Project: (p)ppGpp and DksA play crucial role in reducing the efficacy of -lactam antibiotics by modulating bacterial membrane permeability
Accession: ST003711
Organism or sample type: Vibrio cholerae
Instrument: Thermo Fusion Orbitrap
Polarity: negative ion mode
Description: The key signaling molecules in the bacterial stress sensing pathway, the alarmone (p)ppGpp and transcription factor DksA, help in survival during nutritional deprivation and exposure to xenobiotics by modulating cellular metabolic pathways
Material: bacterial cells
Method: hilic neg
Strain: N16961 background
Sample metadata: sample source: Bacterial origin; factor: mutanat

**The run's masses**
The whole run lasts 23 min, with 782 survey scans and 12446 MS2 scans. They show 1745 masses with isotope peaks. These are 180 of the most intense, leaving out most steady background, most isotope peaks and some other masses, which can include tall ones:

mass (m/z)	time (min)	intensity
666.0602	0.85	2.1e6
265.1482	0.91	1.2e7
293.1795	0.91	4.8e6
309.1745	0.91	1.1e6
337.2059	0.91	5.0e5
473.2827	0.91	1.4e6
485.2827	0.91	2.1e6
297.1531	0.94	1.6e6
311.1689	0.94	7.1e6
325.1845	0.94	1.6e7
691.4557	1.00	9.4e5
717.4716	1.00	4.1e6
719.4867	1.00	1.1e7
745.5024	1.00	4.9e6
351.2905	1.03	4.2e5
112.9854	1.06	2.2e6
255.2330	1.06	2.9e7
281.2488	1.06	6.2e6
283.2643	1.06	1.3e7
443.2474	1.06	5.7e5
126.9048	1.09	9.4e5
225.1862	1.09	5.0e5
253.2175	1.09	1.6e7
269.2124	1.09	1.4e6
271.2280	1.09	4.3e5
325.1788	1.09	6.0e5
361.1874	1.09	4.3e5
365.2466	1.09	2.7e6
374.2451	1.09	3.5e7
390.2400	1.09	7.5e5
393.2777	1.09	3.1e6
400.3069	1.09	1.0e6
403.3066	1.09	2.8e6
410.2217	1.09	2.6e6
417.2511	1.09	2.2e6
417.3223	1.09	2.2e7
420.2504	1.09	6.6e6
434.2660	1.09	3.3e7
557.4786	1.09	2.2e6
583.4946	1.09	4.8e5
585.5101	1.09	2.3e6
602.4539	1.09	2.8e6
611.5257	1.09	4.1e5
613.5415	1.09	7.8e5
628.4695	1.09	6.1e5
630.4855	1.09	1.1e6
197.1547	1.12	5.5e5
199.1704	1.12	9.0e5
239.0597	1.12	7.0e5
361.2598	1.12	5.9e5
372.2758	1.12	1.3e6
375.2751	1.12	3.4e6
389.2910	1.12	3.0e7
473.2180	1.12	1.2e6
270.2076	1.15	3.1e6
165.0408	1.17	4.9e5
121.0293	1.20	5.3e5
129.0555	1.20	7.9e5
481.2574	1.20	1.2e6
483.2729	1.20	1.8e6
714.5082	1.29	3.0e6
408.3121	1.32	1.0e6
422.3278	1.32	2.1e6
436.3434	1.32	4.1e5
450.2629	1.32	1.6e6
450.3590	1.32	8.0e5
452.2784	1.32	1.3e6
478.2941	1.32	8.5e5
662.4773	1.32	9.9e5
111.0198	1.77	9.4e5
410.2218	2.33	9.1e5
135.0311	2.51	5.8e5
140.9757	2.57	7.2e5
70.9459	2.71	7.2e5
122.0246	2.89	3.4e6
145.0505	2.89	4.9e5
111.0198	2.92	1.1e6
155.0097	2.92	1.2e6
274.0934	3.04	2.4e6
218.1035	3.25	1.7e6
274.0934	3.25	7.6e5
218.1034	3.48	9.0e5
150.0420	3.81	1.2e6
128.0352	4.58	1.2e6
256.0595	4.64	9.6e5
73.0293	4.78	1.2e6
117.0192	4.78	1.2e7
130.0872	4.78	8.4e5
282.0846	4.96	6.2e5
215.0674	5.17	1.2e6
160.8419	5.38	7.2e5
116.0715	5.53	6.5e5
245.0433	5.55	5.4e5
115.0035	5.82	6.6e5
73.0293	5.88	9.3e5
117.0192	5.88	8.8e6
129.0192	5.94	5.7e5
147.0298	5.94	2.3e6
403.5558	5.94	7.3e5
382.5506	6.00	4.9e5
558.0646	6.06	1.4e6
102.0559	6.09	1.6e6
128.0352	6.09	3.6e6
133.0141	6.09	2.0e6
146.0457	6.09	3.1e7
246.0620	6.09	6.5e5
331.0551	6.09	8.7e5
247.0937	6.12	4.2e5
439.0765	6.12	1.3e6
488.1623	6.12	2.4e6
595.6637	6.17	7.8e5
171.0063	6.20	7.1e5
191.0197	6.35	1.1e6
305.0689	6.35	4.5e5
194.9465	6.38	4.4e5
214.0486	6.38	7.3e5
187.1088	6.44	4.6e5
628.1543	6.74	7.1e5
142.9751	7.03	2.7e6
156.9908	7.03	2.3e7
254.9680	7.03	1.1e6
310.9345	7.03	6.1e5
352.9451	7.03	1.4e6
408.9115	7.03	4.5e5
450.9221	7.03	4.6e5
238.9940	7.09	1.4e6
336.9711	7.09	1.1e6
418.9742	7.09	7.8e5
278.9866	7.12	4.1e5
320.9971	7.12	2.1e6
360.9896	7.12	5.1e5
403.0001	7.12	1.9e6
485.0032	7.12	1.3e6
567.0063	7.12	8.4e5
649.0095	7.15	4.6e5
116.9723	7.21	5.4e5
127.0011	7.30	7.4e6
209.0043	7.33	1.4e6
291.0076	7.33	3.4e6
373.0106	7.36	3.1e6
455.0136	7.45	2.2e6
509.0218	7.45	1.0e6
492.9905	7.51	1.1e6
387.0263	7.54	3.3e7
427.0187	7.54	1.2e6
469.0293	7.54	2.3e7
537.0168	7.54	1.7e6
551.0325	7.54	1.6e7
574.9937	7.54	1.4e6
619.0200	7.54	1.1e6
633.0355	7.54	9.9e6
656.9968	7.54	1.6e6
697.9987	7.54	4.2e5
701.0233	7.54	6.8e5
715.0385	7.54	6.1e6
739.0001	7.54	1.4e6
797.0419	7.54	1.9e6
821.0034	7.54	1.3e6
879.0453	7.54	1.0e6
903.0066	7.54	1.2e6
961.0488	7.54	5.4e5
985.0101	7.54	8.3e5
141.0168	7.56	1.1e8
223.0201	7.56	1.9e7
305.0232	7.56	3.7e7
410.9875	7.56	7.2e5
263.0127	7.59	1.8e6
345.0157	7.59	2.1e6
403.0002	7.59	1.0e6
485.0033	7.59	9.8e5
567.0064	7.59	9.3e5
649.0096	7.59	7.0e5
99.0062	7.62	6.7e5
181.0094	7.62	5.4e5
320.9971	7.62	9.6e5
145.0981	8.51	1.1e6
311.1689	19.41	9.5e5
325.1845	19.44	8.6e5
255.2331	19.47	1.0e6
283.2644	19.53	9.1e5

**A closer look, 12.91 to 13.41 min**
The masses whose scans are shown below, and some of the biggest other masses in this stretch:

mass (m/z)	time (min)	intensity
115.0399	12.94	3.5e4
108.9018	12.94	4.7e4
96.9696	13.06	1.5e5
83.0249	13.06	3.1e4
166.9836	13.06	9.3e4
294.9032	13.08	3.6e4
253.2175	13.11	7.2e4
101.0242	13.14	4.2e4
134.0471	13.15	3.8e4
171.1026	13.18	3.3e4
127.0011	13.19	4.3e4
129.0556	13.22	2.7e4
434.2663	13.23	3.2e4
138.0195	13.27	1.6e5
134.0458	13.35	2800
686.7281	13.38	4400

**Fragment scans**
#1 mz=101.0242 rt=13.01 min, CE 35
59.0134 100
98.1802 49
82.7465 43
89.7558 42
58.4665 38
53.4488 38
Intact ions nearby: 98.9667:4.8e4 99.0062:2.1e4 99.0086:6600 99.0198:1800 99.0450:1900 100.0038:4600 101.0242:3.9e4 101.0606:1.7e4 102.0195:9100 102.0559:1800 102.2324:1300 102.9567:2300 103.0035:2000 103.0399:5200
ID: The ion is C4H5O3-. A better scan would help confirm this. Some main peaks are unassigned, so the spectrum may be mixed.

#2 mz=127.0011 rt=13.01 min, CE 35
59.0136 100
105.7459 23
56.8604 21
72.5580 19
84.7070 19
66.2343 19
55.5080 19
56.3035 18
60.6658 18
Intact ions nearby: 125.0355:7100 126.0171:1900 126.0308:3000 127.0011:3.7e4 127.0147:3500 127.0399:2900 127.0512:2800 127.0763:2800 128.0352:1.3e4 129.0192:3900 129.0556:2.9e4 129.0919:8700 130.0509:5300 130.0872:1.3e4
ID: The ion is C3H4NaO4-. Another ion of the same compound would help confirm this. Some main peaks are unassigned, so the spectrum may be mixed.

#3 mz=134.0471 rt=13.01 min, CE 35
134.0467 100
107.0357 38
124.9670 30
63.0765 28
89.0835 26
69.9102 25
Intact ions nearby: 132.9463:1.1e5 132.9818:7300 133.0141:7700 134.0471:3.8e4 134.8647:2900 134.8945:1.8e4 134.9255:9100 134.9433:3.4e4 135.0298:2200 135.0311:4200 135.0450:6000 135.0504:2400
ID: The ion is C5H4N5-. A better scan would help confirm this.

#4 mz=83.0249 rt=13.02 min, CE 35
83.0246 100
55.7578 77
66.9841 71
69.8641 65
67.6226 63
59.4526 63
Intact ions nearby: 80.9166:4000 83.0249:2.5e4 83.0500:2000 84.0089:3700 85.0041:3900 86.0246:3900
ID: Ion formula probably C3H3N2O-. A better scan would help confirm this. Some main peaks are unassigned, so the spectrum may be mixed.

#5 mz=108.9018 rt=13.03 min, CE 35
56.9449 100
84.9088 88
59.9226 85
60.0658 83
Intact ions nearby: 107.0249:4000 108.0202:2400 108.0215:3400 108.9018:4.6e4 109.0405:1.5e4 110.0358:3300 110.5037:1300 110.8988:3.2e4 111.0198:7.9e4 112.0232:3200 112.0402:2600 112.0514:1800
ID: Reads as inorganic or metal-containing ion.

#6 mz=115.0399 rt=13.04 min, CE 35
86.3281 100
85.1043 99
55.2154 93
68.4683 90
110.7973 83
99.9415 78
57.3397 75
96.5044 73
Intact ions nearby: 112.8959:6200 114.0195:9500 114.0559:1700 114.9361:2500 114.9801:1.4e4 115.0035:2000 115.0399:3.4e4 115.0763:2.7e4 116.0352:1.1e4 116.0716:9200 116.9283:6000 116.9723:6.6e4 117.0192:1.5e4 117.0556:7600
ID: Ion formula probably C5H7O3-. A better scan would help confirm this. Some main peaks are unassigned, so the spectrum may be mixed. The spectrum may be mixed.

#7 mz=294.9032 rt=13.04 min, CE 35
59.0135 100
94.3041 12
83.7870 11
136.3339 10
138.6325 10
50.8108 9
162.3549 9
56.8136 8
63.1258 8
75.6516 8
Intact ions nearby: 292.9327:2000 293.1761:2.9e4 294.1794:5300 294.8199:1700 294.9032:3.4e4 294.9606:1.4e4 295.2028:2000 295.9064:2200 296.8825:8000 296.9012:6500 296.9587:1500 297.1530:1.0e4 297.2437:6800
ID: Probably not a sample metabolite as such: salt cluster ion, C4H6O8ClK2-. A better scan would help confirm this.

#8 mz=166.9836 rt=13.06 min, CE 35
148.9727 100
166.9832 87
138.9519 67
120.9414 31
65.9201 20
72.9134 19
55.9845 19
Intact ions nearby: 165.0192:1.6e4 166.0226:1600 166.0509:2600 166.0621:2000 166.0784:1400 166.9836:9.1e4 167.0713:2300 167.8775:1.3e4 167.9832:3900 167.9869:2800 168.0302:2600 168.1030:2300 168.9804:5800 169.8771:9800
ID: Reads as inorganic or metal-containing ion. A better scan would help confirm this.

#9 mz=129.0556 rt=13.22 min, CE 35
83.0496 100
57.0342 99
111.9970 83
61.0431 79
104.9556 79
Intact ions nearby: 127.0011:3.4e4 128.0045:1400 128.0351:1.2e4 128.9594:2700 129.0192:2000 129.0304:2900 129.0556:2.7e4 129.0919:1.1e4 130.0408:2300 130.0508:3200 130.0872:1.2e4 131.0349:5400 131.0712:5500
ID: Ion formula probably C6H9O3-. Some main peaks are unassigned, so the spectrum may be mixed.

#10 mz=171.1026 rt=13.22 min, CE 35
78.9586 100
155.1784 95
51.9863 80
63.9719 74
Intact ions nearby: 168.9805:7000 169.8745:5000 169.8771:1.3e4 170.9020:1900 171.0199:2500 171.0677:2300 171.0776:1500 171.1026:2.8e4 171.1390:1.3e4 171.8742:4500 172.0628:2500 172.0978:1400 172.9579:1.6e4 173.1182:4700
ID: Ion formula probably C9H15O3-. A better scan would help confirm this. Some main peaks are unassigned, so the spectrum may be mixed.

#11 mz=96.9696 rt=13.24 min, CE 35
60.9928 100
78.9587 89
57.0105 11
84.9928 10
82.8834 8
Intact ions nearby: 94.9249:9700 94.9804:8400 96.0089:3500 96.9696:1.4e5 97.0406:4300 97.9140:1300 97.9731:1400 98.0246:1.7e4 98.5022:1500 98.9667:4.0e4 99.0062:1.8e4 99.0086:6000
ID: The ion is CH2ClO3-. A better scan would help confirm this.
Fragment ions: m/z 60.9928 CHO3-; m/z 78.9587 CClO2-

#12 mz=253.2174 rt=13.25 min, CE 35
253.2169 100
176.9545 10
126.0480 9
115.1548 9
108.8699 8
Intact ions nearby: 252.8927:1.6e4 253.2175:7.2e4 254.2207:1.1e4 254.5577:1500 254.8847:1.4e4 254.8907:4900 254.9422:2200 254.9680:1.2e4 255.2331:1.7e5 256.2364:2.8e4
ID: Ion formula probably C16H29O2-.

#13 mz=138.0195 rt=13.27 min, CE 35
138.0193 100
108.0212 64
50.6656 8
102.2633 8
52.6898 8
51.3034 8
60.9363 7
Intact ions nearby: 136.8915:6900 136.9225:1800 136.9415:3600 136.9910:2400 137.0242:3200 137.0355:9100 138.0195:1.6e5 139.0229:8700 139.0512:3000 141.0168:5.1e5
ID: The ion is C6H4NO3-. A better scan would help confirm this.

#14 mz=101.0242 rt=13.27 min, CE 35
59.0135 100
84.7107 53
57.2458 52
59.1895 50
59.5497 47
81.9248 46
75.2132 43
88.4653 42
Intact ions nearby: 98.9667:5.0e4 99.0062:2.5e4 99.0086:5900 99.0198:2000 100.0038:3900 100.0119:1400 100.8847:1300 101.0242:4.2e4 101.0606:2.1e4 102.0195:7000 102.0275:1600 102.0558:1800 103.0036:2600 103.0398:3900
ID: The ion is C4H5O3-. A better scan would help confirm this. Some main peaks are unassigned, so the spectrum may be mixed.

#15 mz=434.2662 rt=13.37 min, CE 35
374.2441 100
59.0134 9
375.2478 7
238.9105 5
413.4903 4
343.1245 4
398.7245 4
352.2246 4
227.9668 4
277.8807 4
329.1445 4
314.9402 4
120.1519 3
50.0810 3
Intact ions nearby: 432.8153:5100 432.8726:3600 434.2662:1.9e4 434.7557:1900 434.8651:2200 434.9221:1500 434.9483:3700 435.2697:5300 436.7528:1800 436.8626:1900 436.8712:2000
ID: Ion formula probably C23H36N3O5-. A better scan would help confirm this.
Fragment ions: m/z 59.0134 C2H3O2-; m/z 374.2441 C21H32N3O3-

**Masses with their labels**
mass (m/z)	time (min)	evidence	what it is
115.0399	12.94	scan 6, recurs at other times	tentatively C5H7O3- (the spectrum may be mixed) (perhaps background, or a peak's tail)
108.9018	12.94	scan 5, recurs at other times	probably an inorganic or metal-containing ion (perhaps background, or a peak's tail)
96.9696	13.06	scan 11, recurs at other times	probably CH2ClO3- (perhaps background, or a peak's tail)
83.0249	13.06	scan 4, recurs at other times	tentatively C3H3N2O- (the spectrum may be mixed) (perhaps background, or a peak's tail)
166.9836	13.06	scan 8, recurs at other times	probably an inorganic or metal-containing ion (perhaps background, or a peak's tail)
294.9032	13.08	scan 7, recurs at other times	probably a salt cluster ion (perhaps background, or a peak's tail)
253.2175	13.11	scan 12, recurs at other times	tentatively C16H29O2- (perhaps background, or a peak's tail)
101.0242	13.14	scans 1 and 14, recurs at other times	probably C4H5O3- (the spectrum may be mixed) (perhaps background, or a peak's tail)
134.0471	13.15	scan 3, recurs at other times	probably C5H4N5- (perhaps background, or a peak's tail)
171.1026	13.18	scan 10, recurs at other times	tentatively C9H15O3- (the spectrum may be mixed) (perhaps background, or a peak's tail)
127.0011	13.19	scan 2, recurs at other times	probably C3H4NaO4- (the spectrum may be mixed) (perhaps background, or a peak's tail)
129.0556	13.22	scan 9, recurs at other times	tentatively C6H9O3- (the spectrum may be mixed) (perhaps background, or a peak's tail)
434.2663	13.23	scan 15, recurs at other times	tentatively C23H36N3O5- (perhaps background, or a peak's tail)
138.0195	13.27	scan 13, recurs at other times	probably C6H4NO3- (perhaps background, or a peak's tail)
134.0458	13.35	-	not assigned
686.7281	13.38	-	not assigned